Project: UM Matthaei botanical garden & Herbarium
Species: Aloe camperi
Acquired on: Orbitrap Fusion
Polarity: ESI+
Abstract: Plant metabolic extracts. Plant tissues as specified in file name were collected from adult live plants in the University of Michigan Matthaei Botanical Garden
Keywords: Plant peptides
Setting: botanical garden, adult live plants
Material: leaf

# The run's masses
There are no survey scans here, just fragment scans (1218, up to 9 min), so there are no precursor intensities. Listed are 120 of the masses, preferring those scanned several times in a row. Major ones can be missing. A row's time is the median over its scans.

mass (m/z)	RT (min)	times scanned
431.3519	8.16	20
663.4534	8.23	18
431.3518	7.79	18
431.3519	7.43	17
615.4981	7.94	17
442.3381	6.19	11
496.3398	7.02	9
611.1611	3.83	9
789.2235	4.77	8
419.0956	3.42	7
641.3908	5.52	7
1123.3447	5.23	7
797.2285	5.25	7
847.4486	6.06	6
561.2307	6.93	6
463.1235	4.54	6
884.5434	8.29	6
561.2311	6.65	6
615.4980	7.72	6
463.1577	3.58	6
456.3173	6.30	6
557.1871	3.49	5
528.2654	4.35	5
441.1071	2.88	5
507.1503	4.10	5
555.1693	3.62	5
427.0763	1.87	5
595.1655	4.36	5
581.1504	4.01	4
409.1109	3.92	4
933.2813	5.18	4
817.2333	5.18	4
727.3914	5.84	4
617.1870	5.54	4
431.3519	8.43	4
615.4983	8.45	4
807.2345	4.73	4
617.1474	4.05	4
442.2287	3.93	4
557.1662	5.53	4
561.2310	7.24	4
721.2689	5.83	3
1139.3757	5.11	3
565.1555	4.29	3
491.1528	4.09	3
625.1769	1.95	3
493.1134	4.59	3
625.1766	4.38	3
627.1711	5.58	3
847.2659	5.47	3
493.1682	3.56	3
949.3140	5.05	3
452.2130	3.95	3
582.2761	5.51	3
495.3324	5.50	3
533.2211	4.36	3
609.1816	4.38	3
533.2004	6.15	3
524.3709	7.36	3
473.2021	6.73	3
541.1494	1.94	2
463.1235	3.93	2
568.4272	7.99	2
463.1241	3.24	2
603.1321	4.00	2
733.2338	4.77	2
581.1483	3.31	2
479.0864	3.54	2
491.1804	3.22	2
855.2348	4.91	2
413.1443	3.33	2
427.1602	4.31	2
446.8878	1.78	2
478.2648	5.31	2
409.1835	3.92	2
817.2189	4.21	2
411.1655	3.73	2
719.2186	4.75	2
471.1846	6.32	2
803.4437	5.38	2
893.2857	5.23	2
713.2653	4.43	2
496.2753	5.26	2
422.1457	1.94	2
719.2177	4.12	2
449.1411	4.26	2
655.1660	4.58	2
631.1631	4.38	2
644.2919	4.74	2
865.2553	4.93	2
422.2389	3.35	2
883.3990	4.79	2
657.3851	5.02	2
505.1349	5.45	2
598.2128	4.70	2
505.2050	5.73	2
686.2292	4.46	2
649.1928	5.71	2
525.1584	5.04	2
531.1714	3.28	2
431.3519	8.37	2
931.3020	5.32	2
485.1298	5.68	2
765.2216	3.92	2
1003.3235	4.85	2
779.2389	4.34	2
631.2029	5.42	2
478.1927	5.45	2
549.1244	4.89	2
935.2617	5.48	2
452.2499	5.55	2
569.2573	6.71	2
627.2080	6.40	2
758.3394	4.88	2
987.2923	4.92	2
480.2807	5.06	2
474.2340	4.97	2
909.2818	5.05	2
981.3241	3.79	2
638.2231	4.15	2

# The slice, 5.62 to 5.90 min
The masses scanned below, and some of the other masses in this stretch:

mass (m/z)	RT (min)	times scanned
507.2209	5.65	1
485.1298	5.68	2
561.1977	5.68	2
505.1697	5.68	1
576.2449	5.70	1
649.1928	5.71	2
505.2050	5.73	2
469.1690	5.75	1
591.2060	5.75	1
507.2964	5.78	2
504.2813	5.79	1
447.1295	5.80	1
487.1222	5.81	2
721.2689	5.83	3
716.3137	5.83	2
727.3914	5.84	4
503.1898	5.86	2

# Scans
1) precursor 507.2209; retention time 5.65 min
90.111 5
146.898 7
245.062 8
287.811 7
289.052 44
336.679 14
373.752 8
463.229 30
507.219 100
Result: Ion C24H36NaO10+, likely [M+Na]+ of C24H36O10; structure open. Likely class: Prenol lipids. This scan alone may not settle the call.
Assigned peaks: m/z 289.052 C9H14NaO9+ | m/z 463.229 C23H36NaO8+ (loss of CO2) | m/z 507.219 precursor

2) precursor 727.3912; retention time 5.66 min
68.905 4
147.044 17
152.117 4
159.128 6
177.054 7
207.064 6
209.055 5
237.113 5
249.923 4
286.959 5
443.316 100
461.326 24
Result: Best ion formula, uncertain: C37H59O14+.
Assigned peaks: m/z 147.044 C9H7O2+ | m/z 177.054 C10H9O3+ | m/z 237.113 C13H17O4+ | m/z 443.316 C28H43O4+ | m/z 461.326 C28H45O5+

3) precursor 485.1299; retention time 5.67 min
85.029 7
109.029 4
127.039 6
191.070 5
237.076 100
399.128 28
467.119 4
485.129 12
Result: Formula candidates: C21H25O13+, score 0.89. If right, neutral C21H24O13, [M+H]+. Assuming C21H25O13+: assigned ions: 467.119 C21H23O12+, 399.128 C18H23O10+, 237.076 C12H13O5+, 191.070 C11H11O3+, 127.039 C6H7O3+, 109.029 C6H5O2+, 85.029 C4H5O2+. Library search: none.

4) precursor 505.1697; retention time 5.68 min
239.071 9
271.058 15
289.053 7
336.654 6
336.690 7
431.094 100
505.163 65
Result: Formula candidates: C23H30NaO11+, score 0.16. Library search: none.

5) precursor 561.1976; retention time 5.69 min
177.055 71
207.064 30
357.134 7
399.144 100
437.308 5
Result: Ion C28H33O12+, likely [M+H]+ of C28H32O12; structure open.
Assigned peaks: m/z 177.055 C10H9O3+ | m/z 207.064 C11H11O4+ | m/z 357.134 C20H21O6+ | m/z 399.144 C22H23O7+

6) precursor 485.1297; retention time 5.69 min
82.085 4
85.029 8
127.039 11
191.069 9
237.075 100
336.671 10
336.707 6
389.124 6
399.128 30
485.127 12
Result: Neutral losses: C3H2O3 to 399.128. Small ions: 85.029 C4H5O2+. Formula: undetermined. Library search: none.

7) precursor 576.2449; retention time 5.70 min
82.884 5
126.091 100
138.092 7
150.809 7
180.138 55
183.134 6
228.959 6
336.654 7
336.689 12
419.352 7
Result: Small ions: 138.092 C8H12NO+, 126.091 C7H12NO+. Formula candidates: C29H38NO11+, score 0.29. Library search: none.

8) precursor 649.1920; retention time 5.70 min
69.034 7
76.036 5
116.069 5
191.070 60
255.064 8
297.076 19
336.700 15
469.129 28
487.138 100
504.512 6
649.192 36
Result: Neutral losses: C6H10O5 to 487.138, C6H12O6 to 469.129. Small ions: 69.034 C4H5O+. Formula: undetermined. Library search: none.

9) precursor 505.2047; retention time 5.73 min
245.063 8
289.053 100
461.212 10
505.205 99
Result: Ion C24H34NaO10+, likely [M+Na]+ of C24H34O10; structure open. Likely class: Prenol lipids.
Assigned peaks: m/z 245.063 C8H14NaO7+ | m/z 289.053 C9H14NaO9+ | m/z 505.205 precursor

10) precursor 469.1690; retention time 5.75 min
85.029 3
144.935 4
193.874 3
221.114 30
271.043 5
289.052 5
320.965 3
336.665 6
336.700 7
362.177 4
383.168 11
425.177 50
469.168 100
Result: Ion C20H30NaO11+, likely [M+Na]+ of C20H30O11; structure open.
Assigned peaks: m/z 85.029 C4H5O2+ | m/z 221.114 C11H18NaO3+ | m/z 271.043 C9H12NaO8+ | m/z 289.052 C9H14NaO9+ | m/z 383.168 C17H28NaO8+ (loss of C3H2O3) | m/z 425.177 C19H30NaO9+ (loss of CO2) | m/z 469.168 precursor

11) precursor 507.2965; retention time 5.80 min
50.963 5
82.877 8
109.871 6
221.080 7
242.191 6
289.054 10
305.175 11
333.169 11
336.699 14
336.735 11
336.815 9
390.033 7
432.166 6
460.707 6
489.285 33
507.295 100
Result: Best ion formula, uncertain: C28H43O8+. This scan alone may not settle the call.

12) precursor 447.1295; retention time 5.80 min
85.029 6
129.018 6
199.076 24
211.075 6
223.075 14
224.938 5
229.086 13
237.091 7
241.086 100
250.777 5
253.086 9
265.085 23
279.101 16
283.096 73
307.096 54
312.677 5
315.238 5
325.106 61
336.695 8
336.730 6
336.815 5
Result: Best ion formula, uncertain: C22H23O10+.
Assigned peaks: m/z 85.029 C4H5O2+ | m/z 129.018 C5H5O4+ | m/z 199.076 C13H11O2+ | m/z 211.075 C14H11O2+ | m/z 223.075 C15H11O2+ | m/z 229.086 C14H13O3+ | m/z 237.091 C16H13O2+ | m/z 241.086 C15H13O3+ | m/z 253.086 C16H13O3+ | m/z 265.085 C17H13O3+ | m/z 279.101 C18H15O3+ | m/z 283.096 C17H15O4+ | m/z 307.096 C19H15O4+ | m/z 325.106 C19H17O5+

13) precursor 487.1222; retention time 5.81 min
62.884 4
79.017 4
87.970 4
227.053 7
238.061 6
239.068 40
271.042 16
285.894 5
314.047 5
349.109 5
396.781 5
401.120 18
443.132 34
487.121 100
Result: Ion C22H24NaO11+, likely [M+Na]+ of C22H24O11; structure open.
Assigned peaks: m/z 79.017 C5H3O+ | m/z 227.053 C8H12NaO6+ | m/z 238.061 C13H11NaO3+• | m/z 239.068 C13H12NaO3+ | m/z 271.042 C9H12NaO8+ | m/z 349.109 C21H17O5+ | m/z 401.120 C19H22NaO8+ (loss of C3H2O3) | m/z 443.132 C21H24NaO9+ (loss of CO2) | m/z 487.121 precursor

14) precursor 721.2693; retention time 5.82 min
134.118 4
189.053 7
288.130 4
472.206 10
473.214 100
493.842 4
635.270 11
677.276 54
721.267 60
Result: Ion C33H46NaO16+, likely [M+Na]+ of C33H46O16; structure open. Likely class: Lignan glycosides.
Assigned peaks: m/z 189.053 C9H10NaO3+ | m/z 472.206 C24H33NaO8+• | m/z 473.214 C24H34NaO8+ | m/z 677.276 C32H46NaO14+ (loss of CO2) | m/z 721.267 precursor

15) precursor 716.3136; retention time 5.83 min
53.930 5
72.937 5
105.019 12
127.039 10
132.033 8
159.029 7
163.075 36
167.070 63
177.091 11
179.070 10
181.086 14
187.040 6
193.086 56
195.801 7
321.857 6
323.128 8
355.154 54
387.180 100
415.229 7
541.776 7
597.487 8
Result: Elutes with scan 14, and the two masses fit one molecule, C33H46O16, as [M+Na]+ there and [M+NH4]+ here. So this ion is probably C33H50NO16+.
Assigned peaks: m/z 105.019 C3H5O4+ | m/z 127.039 C6H7O3+ | m/z 159.029 C6H7O5+ | m/z 163.075 C10H11O2+ | m/z 167.070 C9H11O3+ | m/z 177.091 C11H13O2+ | m/z 179.070 C10H11O3+ | m/z 181.086 C10H13O3+ | m/z 187.040 C11H7O3+ | m/z 193.086 C11H13O3+ | m/z 323.128 C20H19O4+ | m/z 355.154 C21H23O5+ | m/z 387.180 C22H27O6+

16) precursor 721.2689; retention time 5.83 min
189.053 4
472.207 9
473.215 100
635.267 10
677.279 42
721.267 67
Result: Ion C33H46NaO16+, likely [M+Na]+ of C33H46O16; structure open. Likely class: Lignan glycosides.
Assigned peaks: m/z 189.053 C9H10NaO3+ | m/z 473.215 C24H34NaO8+ | m/z 635.267 C30H44NaO13+ (loss of C3H2O3) | m/z 677.279 C32H46NaO14+ (loss of CO2) | m/z 721.267 precursor

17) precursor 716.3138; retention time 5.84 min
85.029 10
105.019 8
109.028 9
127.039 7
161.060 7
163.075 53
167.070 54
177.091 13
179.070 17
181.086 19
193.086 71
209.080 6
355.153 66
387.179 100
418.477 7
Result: Elutes with scan 14, and the two masses fit one molecule, C33H46O16, as [M+Na]+ there and [M+NH4]+ here. The ion is then C33H50NO16+.
Assigned peaks: m/z 85.029 C4H5O2+ | m/z 105.019 C3H5O4+ | m/z 109.028 C6H5O2+ | m/z 127.039 C6H7O3+ | m/z 161.060 C10H9O2+ | m/z 163.075 C10H11O2+ | m/z 167.070 C9H11O3+ | m/z 177.091 C11H13O2+ | m/z 179.070 C10H11O3+ | m/z 181.086 C10H13O3+ | m/z 193.086 C11H13O3+ | m/z 355.153 C21H23O5+ | m/z 387.179 C22H27O6+

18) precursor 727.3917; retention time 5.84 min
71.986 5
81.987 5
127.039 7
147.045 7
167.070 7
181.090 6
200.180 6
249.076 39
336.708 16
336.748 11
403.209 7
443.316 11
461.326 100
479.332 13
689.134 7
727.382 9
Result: Best ion formula, uncertain: C37H59O14+. This scan alone may not settle the call.
Assigned peaks: m/z 127.039 C6H7O3+ | m/z 147.045 C9H7O2+ | m/z 167.070 C9H11O3+ | m/z 249.076 C13H13O5+ | m/z 443.316 C28H43O4+ | m/z 461.326 C28H45O5+

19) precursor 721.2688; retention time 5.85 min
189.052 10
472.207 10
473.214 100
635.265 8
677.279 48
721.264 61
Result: Ion C33H46NaO16+, likely [M+Na]+ of C33H46O16; structure open. Likely class: Lignan glycosides.
Assigned peaks: m/z 189.052 C9H10NaO3+ | m/z 472.207 C24H33NaO8+• | m/z 473.214 C24H34NaO8+ | m/z 677.279 C32H46NaO14+ (loss of CO2) | m/z 721.264 precursor

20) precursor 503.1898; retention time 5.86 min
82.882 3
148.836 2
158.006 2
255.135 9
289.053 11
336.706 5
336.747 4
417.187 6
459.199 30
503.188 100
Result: Ion C24H32NaO10+, likely [M+Na]+ of C24H32O10; structure open.
Assigned peaks: m/z 255.135 C15H20NaO2+ | m/z 289.053 C9H14NaO9+ | m/z 417.187 C21H30NaO7+ (loss of C3H2O3) | m/z 459.199 C23H32NaO8+ (loss of CO2) | m/z 503.188 precursor

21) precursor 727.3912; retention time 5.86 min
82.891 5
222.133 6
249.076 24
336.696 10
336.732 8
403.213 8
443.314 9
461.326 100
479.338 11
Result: Formula candidates: C37H59O14+, score 0.54. If right, neutral C37H58O14, [M+H]+. Assuming C37H59O14+: assigned product ions: 479.338 C28H47O6+, 461.326 C28H45O5+, 443.314 C28H43O4+, 403.213 C23H31O6+, 249.076 C13H13O5+. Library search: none.

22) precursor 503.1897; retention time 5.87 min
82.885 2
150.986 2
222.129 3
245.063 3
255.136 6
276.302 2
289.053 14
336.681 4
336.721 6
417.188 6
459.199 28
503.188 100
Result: Ion C24H32NaO10+, likely [M+Na]+ of C24H32O10; structure open.
Assigned peaks: m/z 245.063 C8H14NaO7+ | m/z 255.136 C15H20NaO2+ | m/z 289.053 C9H14NaO9+ | m/z 417.188 C21H30NaO7+ (loss of C3H2O3) | m/z 459.199 C23H32NaO8+ (loss of CO2) | m/z 503.188 precursor

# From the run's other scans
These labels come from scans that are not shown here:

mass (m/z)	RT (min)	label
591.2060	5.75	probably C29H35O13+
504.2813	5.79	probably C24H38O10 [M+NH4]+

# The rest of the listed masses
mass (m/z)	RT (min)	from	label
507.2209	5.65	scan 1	probably C24H36O10 [M+Na]+
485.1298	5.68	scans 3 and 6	no label
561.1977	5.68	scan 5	probably C28H32O12 [M+H]+
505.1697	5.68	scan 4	no label
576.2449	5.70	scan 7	no label
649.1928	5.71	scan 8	no label
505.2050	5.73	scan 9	probably C24H34O10 [M+Na]+
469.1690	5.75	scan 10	probably C20H30O11 [M+Na]+
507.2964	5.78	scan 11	tentatively C28H43O8+
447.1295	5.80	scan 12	tentatively C22H23O10+
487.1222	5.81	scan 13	probably C22H24O11 [M+Na]+
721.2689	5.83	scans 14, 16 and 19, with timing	probably [M+Na]+ of the molecule that gives 716.3137 (C33H46O16)
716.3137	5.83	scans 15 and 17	probably C33H46O16 [M+NH4]+
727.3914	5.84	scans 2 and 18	tentatively C37H59O14+
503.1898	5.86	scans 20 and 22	probably C24H32O10 [M+Na]+

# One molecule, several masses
- At 5.83 min, 2 masses probably come from one molecule, C33H46O16: 716.3137 [M+NH4]+ and 721.2689 [M+Na]+.